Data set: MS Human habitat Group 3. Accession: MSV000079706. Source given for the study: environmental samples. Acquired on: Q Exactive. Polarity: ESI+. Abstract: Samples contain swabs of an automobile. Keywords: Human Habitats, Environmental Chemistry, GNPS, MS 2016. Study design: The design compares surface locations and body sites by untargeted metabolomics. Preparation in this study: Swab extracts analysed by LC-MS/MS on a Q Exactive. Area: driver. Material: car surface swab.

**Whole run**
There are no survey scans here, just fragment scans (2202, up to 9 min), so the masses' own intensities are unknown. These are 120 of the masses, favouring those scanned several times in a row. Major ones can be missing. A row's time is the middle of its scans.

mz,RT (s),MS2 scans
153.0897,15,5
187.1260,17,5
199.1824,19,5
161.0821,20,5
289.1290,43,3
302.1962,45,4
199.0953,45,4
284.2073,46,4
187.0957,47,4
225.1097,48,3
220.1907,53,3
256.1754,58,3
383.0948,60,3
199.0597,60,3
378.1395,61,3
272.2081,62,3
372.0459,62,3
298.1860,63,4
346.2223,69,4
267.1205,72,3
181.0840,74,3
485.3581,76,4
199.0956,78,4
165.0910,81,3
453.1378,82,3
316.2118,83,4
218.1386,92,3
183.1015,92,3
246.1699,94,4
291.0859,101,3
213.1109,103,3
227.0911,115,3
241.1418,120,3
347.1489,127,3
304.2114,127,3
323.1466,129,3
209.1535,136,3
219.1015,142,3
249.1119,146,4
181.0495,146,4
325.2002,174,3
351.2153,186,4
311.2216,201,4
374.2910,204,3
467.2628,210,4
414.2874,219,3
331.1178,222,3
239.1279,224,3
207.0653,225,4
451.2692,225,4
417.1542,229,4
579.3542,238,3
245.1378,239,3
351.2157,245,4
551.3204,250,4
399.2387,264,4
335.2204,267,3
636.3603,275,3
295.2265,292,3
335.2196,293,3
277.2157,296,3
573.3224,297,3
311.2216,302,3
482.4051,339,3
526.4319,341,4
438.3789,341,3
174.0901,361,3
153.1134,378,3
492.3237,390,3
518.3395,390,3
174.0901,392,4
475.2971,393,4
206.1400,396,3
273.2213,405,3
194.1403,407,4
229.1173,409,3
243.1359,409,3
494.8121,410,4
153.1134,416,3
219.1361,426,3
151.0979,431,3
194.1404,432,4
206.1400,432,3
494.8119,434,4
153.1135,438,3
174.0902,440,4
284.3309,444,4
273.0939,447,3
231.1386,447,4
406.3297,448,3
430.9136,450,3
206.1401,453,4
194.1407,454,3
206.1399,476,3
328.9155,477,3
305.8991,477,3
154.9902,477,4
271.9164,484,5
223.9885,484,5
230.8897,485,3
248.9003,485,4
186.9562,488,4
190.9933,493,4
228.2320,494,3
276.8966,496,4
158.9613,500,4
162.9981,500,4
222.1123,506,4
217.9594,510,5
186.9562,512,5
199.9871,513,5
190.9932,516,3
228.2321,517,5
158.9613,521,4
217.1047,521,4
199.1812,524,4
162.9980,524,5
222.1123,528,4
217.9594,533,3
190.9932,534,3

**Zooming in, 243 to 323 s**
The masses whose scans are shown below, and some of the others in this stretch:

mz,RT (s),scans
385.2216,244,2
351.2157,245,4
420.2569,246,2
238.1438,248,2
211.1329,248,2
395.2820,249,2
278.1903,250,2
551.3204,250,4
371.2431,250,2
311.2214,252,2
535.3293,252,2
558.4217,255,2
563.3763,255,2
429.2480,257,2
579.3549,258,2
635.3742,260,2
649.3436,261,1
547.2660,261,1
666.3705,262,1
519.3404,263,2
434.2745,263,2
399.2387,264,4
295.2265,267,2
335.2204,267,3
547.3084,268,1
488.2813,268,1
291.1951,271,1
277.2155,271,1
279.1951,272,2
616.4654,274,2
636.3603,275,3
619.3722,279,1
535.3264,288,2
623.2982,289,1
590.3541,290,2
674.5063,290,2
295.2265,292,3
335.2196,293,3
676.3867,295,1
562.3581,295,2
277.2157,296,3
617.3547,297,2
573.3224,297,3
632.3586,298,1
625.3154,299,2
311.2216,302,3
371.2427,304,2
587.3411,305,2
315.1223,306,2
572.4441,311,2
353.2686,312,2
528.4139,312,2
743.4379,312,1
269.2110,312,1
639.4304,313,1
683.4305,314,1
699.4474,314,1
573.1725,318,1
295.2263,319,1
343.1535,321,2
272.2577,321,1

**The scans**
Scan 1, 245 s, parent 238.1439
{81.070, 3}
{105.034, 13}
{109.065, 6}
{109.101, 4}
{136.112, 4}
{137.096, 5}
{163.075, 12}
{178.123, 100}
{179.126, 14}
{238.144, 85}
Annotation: The ion is C13H20NO3+.
Peak assignments:
- 238.144 = C13H20NO3+ precursor
- 178.123 = C11H16NO+ (loss of C2H4O2)
- 163.075 = C10H11O2+ (loss of C3H9NO)
- 137.096 = C9H13O+
- 109.065 = C7H9O+
- 105.034 = C7H5O+

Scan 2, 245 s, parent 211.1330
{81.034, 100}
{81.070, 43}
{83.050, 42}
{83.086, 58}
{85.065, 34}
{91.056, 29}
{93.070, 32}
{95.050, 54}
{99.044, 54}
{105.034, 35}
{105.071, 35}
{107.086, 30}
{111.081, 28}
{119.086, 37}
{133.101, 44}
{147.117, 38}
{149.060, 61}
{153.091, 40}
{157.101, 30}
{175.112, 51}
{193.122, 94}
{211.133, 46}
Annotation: The ion is C12H19O3+.
Peak assignments:
- 211.133 = C12H19O3+ precursor
- 193.122 = C12H17O2+ (loss of H2O)
- 175.112 = C12H15O+ (loss of 2 H2O)
- 157.101 = C12H13+ (loss of 3 H2O)
- 153.091 = C9H13O2+ (loss of C3H6O)
- 149.060 = C9H9O2+
- 147.117 = C11H15+ (loss of CH2O2 + H2O)
- 133.101 = C10H13+ (loss of C2H6O3)
- 119.086 = C9H11+ (loss of C3H8O3)
- 111.081 = C7H11O+
- 107.086 = C8H11+
- 105.034 = C7H5O+
- 99.044 = C5H7O2+
- 95.050 = C6H7O+
- 93.070 = C7H9+
- 85.065 = C5H9O+
- 83.086 = C6H11+
- 83.050 = C5H7O+
- 81.070 = C6H9+
- 81.034 = C5H5O+

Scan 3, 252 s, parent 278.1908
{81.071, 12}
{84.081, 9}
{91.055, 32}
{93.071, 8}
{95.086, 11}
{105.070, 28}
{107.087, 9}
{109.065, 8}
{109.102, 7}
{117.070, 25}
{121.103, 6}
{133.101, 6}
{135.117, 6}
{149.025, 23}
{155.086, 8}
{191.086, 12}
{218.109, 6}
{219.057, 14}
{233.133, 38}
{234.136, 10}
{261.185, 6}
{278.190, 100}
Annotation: The ion is C20H24N+. Likely class: Dibenzocycloheptenes.
Peak assignments:
- 278.190 = C20H24N+ precursor
- 233.133 = C18H17+ (loss of C2H7N)
- 218.109 = C17H14+•
- 191.086 = C15H11+ (loss of C5H13N)
- 155.086 = C12H11+
- 135.117 = C10H15+
- 133.101 = C10H13+
- 117.070 = C9H9+
- 109.102 = C8H13+
- 105.070 = C8H9+
- 95.086 = C7H11+
- 91.055 = C7H7+
- 84.081 = C5H10N+
- 81.071 = C6H9+

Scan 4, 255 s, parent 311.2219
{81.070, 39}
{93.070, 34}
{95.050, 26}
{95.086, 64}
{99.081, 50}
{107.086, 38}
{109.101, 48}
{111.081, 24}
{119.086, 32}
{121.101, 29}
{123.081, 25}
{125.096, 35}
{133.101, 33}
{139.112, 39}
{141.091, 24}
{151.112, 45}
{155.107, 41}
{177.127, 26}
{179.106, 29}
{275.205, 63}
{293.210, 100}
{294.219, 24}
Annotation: The ion is C18H31O4+.
Peak assignments:
- 294.219 = C18H30O3+•
- 293.210 = C18H29O3+ (loss of H2O)
- 179.106 = C11H15O2+
- 177.127 = C12H17O+
- 155.107 = C9H15O2+
- 151.112 = C10H15O+
- 141.091 = C8H13O2+
- 139.112 = C9H15O+
- 133.101 = C10H13+
- 121.101 = C9H13+
- 119.086 = C9H11+
- 111.081 = C7H11O+
- 109.101 = C8H13+
- 107.086 = C8H11+
- 99.081 = C6H11O+
- 95.086 = C7H11+
- 95.050 = C6H7O+
- 93.070 = C7H9+
- 81.070 = C6H9+

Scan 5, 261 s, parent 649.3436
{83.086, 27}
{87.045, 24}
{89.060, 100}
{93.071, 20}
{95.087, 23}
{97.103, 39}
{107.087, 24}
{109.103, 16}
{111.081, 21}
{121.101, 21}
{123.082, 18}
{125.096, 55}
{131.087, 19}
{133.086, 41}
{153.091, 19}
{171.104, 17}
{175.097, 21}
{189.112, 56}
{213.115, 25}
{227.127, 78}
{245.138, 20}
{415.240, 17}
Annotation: Ion formula probably C31H53O14+. This ion alone may not settle the call.

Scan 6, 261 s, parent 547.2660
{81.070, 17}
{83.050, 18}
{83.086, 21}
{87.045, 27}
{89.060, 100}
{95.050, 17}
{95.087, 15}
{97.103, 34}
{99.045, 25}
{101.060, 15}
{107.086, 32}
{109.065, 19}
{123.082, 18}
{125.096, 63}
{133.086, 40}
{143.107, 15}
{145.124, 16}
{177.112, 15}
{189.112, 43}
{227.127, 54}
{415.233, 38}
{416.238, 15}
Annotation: Low-mass fragments fit 143.107 C8H15O2+, 133.086 C6H13O3+, 109.065 C7H9O+, 107.086 C8H11+, 101.060 C5H9O2+, 99.045 C5H7O2+, 95.050 C6H7O+, 89.060 C4H9O2+, 87.045 C4H7O2+, 83.086 C6H11+, 83.050 C5H7O+, 81.070 C6H9+. Possible markers: 133.086 (polyethylene glycol unit), 89.060 (polyethylene glycol unit). Candidate ion formulas, none certain: C26H44O10P+ 0.25. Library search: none.

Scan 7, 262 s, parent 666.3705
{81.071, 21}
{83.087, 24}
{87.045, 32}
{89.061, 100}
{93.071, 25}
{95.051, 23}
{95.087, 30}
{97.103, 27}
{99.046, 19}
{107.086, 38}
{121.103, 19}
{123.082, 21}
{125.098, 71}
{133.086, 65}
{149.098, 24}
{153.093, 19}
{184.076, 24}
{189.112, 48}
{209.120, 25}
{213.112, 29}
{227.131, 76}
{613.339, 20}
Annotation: Ion formula probably C31H56NO14+. A better scan would help confirm this.

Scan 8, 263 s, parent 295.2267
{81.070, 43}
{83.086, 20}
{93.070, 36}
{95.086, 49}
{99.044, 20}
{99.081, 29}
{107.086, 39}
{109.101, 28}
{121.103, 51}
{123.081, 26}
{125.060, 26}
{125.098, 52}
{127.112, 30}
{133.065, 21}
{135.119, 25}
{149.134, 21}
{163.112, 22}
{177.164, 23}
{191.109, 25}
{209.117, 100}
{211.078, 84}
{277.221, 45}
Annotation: Ion C18H31O3+, likely [M+H]+ of C18H30O3; structure open.
Peak assignments:
- 209.117 = C12H17O3+ (loss of C6H14)
- 177.164 = C13H21+
- 163.112 = C11H15O+
- 133.065 = C9H9O+
- 127.112 = C8H15O+
- 125.060 = C7H9O2+
- 109.101 = C8H13+
- 107.086 = C8H11+
- 99.081 = C6H11O+
- 99.044 = C5H7O2+
- 95.086 = C7H11+
- 93.070 = C7H9+
- 83.086 = C6H11+
- 81.070 = C6H9+

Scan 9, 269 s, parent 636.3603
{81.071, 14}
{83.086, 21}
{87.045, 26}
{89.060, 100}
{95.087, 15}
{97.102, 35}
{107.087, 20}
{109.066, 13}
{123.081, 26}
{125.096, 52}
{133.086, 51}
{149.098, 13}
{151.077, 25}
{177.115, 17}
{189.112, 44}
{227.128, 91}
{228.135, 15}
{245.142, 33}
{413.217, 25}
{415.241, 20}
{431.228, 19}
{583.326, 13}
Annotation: The ion is C30H54NO13+.
Peak assignments:
- 431.228 = C21H35O9+
- 413.217 = C21H33O8+
- 245.142 = C15H19NO2+•
- 227.128 = C12H19O4+
- 189.112 = C9H17O4+
- 177.115 = C11H15NO+•
- 133.086 = C6H13O3+
- 97.102 = C7H13+
- 89.060 = C4H9O2+
- 83.086 = C6H11+

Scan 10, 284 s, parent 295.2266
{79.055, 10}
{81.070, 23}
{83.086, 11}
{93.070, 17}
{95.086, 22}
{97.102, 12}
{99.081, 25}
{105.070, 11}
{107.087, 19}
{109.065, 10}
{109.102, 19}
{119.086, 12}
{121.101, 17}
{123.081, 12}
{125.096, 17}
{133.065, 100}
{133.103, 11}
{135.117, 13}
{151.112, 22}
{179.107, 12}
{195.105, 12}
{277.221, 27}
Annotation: The ion is C18H31O3+.
Peak assignments:
- 179.107 = C11H15O2+
- 151.112 = C10H15O+
- 135.117 = C10H15+
- 133.065 = C9H9O+
- 121.101 = C9H13+
- 119.086 = C9H11+
- 109.102 = C8H13+
- 109.065 = C7H9O+
- 105.070 = C8H9+
- 99.081 = C6H11O+
- 97.102 = C7H13+
- 95.086 = C7H11+
- 93.070 = C7H9+
- 83.086 = C6H11+
- 81.070 = C6H9+
- 79.055 = C6H7+

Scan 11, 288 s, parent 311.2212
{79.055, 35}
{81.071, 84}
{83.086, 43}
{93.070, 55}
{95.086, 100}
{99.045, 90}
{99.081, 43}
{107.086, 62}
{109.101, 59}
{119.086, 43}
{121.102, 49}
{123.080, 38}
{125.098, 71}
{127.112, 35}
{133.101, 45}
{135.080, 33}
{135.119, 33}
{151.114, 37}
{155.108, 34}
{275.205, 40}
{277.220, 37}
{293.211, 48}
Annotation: The ion is C18H31O4+.
Peak assignments:
- 293.211 = C18H29O3+ (loss of H2O)
- 133.101 = C10H13+
- 127.112 = C8H15O+
- 121.102 = C9H13+
- 119.086 = C9H11+
- 109.101 = C8H13+
- 107.086 = C8H11+
- 99.081 = C6H11O+
- 99.045 = C5H7O2+
- 95.086 = C7H11+
- 93.070 = C7H9+
- 83.086 = C6H11+
- 81.071 = C6H9+
- 79.055 = C6H7+
Possible structures for C18H30O4 [M+H]+ (probability):
- Sterebin A, CC(=O)C=CC1C(C)(O)C(O)C(O)C2C(C)(C)CCCC21C: 0.10
- something else: 0.90

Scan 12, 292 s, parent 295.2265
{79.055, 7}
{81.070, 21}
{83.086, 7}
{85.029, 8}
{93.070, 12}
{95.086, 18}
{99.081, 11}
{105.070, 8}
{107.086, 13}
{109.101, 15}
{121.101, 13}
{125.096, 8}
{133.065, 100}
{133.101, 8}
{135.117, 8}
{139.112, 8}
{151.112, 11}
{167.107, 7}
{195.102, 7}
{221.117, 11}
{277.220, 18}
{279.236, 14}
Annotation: Ion formula probably C18H31O3+.
Peak assignments:
- 195.102 = C11H15O3+
- 167.107 = C10H15O2+
- 151.112 = C10H15O+
- 139.112 = C9H15O+
- 135.117 = C10H15+
- 133.101 = C10H13+
- 133.065 = C9H9O+
- 121.101 = C9H13+
- 109.101 = C8H13+
- 107.086 = C8H11+
- 105.070 = C8H9+
- 99.081 = C6H11O+
- 95.086 = C7H11+
- 93.070 = C7H9+
- 85.029 = C4H5O2+
- 83.086 = C6H11+
- 81.070 = C6H9+
- 79.055 = C6H7+

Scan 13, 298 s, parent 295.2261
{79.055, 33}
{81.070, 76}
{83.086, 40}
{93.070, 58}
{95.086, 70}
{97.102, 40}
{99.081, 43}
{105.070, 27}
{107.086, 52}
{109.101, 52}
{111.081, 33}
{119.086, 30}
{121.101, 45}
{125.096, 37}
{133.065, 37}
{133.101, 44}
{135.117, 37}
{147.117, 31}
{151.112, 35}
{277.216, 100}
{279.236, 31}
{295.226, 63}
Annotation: The ion is C18H31O3+.
Peak assignments:
- 295.226 = C18H31O3+ precursor
- 277.216 = C18H29O2+ (loss of H2O)
- 151.112 = C10H15O+
- 147.117 = C11H15+
- 135.117 = C10H15+
- 133.101 = C10H13+
- 133.065 = C9H9O+
- 121.101 = C9H13+
- 119.086 = C9H11+
- 111.081 = C7H11O+
- 109.101 = C8H13+
- 107.086 = C8H11+
- 105.070 = C8H9+
- 99.081 = C6H11O+
- 97.102 = C7H13+
- 95.086 = C7H11+
- 93.070 = C7H9+
- 83.086 = C6H11+
- 81.070 = C6H9+
- 79.055 = C6H7+

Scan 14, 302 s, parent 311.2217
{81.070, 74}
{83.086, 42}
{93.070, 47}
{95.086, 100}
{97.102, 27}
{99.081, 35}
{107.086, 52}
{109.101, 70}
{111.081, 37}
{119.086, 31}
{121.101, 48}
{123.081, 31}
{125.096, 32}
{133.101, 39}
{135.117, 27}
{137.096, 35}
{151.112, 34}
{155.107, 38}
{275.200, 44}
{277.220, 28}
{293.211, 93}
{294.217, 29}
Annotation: The ion is C18H31O4+. Likely class: Fatty Acyls.
Peak assignments:
- 293.211 = C18H29O3+ (loss of H2O)
- 275.200 = C18H27O2+ (loss of 2 H2O)
- 155.107 = C9H15O2+
- 151.112 = C10H15O+
- 137.096 = C9H13O+
- 135.117 = C10H15+
- 133.101 = C10H13+
- 121.101 = C9H13+
- 119.086 = C9H11+
- 111.081 = C7H11O+
- 109.101 = C8H13+
- 107.086 = C8H11+
- 99.081 = C6H11O+
- 97.102 = C7H13+
- 95.086 = C7H11+
- 93.070 = C7H9+
- 83.086 = C6H11+
- 81.070 = C6H9+

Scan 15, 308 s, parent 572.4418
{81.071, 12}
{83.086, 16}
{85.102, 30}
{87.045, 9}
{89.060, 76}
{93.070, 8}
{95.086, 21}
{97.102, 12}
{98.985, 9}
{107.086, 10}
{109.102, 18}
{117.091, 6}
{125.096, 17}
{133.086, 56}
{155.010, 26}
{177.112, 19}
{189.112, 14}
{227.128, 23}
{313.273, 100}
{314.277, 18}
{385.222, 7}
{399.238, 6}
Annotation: Low-mass fragments fit 133.086 C6H13O3+, 117.091 C6H13O2+, 109.102 C8H13+, 107.086 C8H11+, 97.102 C7H13+, 95.086 C7H11+, 93.070 C7H9+, 89.060 C4H9O2+, 87.045 C4H7O2+, 85.102 C6H13+, 83.086 C6H11+, 81.071 C6H9+. Possible markers: 133.086 (polyethylene glycol unit), 89.060 (polyethylene glycol unit). No formula scored well. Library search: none.

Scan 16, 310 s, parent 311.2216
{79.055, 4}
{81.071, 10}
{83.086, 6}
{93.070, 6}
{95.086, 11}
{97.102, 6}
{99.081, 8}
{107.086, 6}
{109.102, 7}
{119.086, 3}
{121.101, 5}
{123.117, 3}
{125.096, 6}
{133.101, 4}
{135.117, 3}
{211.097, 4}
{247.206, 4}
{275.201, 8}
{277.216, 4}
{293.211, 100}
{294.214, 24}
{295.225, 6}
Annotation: The ion is C18H31O4+.
Peak assignments:
- 293.211 = C18H29O3+ (loss of H2O)
- 275.201 = C18H27O2+ (loss of 2 H2O)
- 121.101 = C9H13+
- 109.102 = C8H13+
- 107.086 = C8H11+
- 99.081 = C6H11O+
- 97.102 = C7H13+
- 95.086 = C7H11+
- 93.070 = C7H9+
- 83.086 = C6H11+
- 81.071 = C6H9+

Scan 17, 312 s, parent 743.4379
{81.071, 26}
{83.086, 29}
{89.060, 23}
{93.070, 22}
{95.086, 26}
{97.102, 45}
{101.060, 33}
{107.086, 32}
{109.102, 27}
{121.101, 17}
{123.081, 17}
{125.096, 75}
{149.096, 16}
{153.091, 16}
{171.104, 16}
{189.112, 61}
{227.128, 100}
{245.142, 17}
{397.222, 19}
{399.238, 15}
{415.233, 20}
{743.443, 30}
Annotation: Low-mass fragments fit 121.101 C9H13+, 109.102 C8H13+, 107.086 C8H11+, 101.060 C5H9O2+, 97.102 C7H13+, 95.086 C7H11+, 93.070 C7H9+, 89.060 C4H9O2+, 83.086 C6H11+, 81.071 C6H9+. Possible markers: 89.060 (polyethylene glycol unit). Candidate ion formulas, none certain: C42H63O11+ 0.20. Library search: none.

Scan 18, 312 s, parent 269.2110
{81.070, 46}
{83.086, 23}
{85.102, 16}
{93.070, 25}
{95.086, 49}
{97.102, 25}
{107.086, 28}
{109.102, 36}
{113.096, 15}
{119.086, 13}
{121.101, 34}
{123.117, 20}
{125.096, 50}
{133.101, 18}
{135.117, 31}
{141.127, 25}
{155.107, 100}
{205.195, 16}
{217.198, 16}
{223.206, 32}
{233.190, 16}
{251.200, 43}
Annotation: A weak lead: FA 16:2;O, C16H28O3, [M+H]+.
Peak assignments:
- 251.200 = C16H27O2+ (loss of H2O)
- 233.190 = C16H25O+ (loss of 2 H2O)
- 223.206 = C15H27O+ (loss of CH2O2)
- 205.195 = C15H25+ (loss of CH2O2 + H2O)
- 155.107 = C9H15O2+
- 141.127 = C9H17O+
- 135.117 = C10H15+
- 133.101 = C10H13+
- 123.117 = C9H15+
- 121.101 = C9H13+
- 119.086 = C9H11+
- 113.096 = C7H13O+
- 109.102 = C8H13+
- 107.086 = C8H11+
- 97.102 = C7H13+
- 95.086 = C7H11+
- 93.070 = C7H9+
- 85.102 = C6H13+
- 83.086 = C6H11+
- 81.070 = C6H9+

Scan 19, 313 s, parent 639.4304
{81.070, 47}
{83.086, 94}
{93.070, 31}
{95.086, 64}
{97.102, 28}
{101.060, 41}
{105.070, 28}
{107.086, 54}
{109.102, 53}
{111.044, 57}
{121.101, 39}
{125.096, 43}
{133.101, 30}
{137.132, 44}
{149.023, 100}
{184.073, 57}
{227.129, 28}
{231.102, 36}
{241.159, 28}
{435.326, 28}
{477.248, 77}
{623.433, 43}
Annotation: Low-mass fragments fit 137.132 C10H17+, 133.101 C10H13+, 121.101 C9H13+, 111.044 C6H7O2+, 109.102 C8H13+, 107.086 C8H11+, 105.070 C8H9+, 101.060 C5H9O2+, 97.102 C7H13+, 95.086 C7H11+, 93.070 C7H9+, 83.086 C6H11+, 81.070 C6H9+. No formula scored well. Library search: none.

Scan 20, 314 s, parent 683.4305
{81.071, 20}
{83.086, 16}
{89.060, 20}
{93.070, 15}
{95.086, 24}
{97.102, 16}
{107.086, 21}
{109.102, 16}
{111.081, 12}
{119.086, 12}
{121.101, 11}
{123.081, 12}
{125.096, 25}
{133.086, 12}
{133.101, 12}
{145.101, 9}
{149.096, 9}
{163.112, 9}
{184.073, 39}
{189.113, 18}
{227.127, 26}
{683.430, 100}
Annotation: Low-mass fragments fit 163.112 C11H15O+, 149.096 C10H13O+, 145.101 C11H13+, 133.101 C10H13+, 133.086 C6H13O3+, 121.101 C9H13+, 119.086 C9H11+, 111.081 C7H11O+, 109.102 C8H13+, 107.086 C8H11+, 97.102 C7H13+, 95.086 C7H11+, 93.070 C7H9+, 89.060 C4H9O2+, 83.086 C6H11+, 81.071 C6H9+. Possible markers: 133.086 (polyethylene glycol unit), 89.060 (polyethylene glycol unit). No formula scored well. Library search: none.

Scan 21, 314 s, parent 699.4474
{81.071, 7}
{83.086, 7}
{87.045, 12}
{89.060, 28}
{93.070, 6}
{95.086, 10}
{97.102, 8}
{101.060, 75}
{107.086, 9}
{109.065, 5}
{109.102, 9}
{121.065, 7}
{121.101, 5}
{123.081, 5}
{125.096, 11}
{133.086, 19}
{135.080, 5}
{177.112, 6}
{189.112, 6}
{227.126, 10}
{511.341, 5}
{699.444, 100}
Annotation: Low-mass fragments fit 133.086 C6H13O3+, 121.101 C9H13+, 121.065 C8H9O+, 109.102 C8H13+, 109.065 C7H9O+, 107.086 C8H11+, 101.060 C5H9O2+, 97.102 C7H13+, 95.086 C7H11+, 93.070 C7H9+, 89.060 C4H9O2+, 87.045 C4H7O2+, 83.086 C6H11+, 81.071 C6H9+. Possible markers: 133.086 (polyethylene glycol unit), 89.060 (polyethylene glycol unit). Candidate ion formulas, none certain: C41H63O9+ 0.38. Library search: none.

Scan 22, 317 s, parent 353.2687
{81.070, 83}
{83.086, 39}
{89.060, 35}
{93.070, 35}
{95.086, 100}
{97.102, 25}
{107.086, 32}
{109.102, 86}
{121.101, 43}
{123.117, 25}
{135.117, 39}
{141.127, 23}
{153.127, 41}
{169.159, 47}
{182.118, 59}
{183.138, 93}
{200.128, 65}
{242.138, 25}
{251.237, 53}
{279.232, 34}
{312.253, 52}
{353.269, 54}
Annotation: The ion is C21H37O4+.
Peak assignments:
- 353.269 = C21H37O4+ precursor
- 279.232 = C18H31O2+ (loss of C3H6O2)
- 251.237 = C17H31O+
- 183.138 = C11H19O2+
- 169.159 = C11H21O+
- 153.127 = C10H17O+
- 141.127 = C9H17O+
- 135.117 = C10H15+
- 123.117 = C9H15+
- 121.101 = C9H13+
- 109.102 = C8H13+
- 107.086 = C8H11+
- 97.102 = C7H13+
- 95.086 = C7H11+
- 93.070 = C7H9+
- 83.086 = C6H11+
- 81.070 = C6H9+

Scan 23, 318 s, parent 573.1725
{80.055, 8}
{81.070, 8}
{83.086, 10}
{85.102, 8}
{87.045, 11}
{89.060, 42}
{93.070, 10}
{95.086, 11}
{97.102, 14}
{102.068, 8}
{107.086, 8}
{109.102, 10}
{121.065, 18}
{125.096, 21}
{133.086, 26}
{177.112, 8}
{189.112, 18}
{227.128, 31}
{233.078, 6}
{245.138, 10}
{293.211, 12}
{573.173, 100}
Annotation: Ion C30H30NaO10+, likely [M+Na]+ of C30H30O10; structure open. This ion alone may not settle the call.
Peak assignments:
- 573.173 = C30H30NaO10+ precursor
- 245.138 = C12H21O5+
- 233.078 = C11H14NaO4+
- 227.128 = C12H19O4+
- 189.112 = C9H17O4+
- 177.112 = C8H17O4+
- 133.086 = C6H13O3+
- 121.065 = C8H9O+
- 109.102 = C8H13+
- 107.086 = C8H11+
- 97.102 = C7H13+
- 95.086 = C7H11+
- 93.070 = C7H9+
- 89.060 = C4H9O2+
- 87.045 = C4H7O2+
- 85.102 = C6H13+
- 83.086 = C6H11+
- 81.070 = C6H9+

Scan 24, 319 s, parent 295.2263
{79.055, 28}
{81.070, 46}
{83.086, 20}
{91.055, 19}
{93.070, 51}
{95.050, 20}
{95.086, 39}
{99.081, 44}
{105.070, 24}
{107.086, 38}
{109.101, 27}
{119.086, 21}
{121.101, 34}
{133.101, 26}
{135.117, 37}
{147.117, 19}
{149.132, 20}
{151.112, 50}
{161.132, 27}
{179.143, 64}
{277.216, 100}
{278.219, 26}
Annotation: A weak lead: FA 18:3;O, C18H30O3, [M+H]+.
Peak assignments:
- 277.216 = C18H29O2+ (loss of H2O)
- 179.143 = C12H19O+
- 161.132 = C12H17+
- 151.112 = C10H15O+
- 149.132 = C11H17+
- 147.117 = C11H15+
- 135.117 = C10H15+
- 133.101 = C10H13+
- 121.101 = C9H13+
- 119.086 = C9H11+
- 109.101 = C8H13+
- 107.086 = C8H11+
- 105.070 = C8H9+
- 99.081 = C6H11O+
- 95.086 = C7H11+
- 95.050 = C6H7O+
- 93.070 = C7H9+
- 91.055 = C7H7+
- 83.086 = C6H11+
- 81.070 = C6H9+
- 79.055 = C6H7+

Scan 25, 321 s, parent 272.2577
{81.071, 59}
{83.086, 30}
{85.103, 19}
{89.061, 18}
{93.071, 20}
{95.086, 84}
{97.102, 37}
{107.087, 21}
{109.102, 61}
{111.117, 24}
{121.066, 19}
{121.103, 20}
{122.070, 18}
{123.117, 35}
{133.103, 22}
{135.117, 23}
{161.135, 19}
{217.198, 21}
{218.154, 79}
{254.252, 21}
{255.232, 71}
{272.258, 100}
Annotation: The ion is C16H34NO2+.

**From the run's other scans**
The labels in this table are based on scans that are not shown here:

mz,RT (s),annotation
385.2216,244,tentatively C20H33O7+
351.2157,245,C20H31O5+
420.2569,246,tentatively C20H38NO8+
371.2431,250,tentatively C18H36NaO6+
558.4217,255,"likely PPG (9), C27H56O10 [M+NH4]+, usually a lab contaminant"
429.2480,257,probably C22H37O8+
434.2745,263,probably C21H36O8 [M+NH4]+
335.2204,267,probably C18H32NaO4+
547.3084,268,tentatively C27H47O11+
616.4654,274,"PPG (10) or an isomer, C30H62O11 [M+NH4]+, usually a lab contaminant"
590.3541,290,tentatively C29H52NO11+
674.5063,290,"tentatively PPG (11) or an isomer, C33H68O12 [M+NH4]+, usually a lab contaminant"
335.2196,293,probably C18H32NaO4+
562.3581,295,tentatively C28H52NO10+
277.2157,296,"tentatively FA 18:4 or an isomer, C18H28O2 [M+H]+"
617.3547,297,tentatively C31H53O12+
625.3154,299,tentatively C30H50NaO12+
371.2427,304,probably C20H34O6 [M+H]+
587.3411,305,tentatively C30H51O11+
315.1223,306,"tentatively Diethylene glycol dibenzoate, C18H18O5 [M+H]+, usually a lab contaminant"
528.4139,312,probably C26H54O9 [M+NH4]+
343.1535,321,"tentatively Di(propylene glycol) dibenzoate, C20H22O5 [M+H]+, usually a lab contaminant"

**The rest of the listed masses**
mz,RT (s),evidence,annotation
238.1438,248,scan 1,C13H20NO3+
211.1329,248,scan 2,C12H19O3+
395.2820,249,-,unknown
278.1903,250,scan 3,C20H24N+
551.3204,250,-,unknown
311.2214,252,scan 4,C18H31O4+
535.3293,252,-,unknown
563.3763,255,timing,"probably [M+Na]+ of the molecule that gives 558.4217 (likely PPG (9)), usually a lab contaminant"
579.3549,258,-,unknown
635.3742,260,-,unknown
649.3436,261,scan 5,tentatively C31H53O14+
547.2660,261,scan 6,unknown
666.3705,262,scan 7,tentatively C31H56NO14+
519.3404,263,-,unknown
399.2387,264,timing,probably [M+H-H2O]+ of the molecule that gives 434.2745 (C21H36O8)
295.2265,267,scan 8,probably C18H30O3 [M+H]+
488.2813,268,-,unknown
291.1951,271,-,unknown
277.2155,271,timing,probably [M+H-H2O]+ of the molecule that gives 295.2265 (C18H30O3)
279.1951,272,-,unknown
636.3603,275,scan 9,C30H54NO13+
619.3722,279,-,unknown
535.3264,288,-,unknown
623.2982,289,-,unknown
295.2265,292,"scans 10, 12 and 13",C18H31O3+
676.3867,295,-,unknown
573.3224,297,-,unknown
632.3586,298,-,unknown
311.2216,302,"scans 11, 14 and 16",C18H31O4+
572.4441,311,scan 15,unknown
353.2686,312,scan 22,"C21H37O4+, in a PEG-type series, so probably a contaminant"
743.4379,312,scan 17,unknown
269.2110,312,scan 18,"tentatively FA 16:2;O, C16H28O3 [M+H]+"
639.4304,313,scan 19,unknown
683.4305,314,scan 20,unknown
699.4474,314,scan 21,unknown
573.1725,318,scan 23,probably C30H30O10 [M+Na]+
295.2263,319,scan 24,"tentatively FA 18:3;O, C18H30O3 [M+H]+"
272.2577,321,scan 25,probably C16H34NO2+

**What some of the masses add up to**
- At 255 s, 2 masses probably come from one molecule, likely PPG (9) (C27H56O10), usually a lab contaminant: 558.4217 [M+NH4]+ and 563.3763 [M+Na]+.
- At 263 s, 2 masses probably come from one molecule, C21H36O8: 434.2745 [M+NH4]+ and 399.2387 [M+H-H2O]+.
- At 267 s, 2 masses probably come from one molecule, C18H30O3: 295.2265 [M+H]+ and 277.2155 [M+H-H2O]+.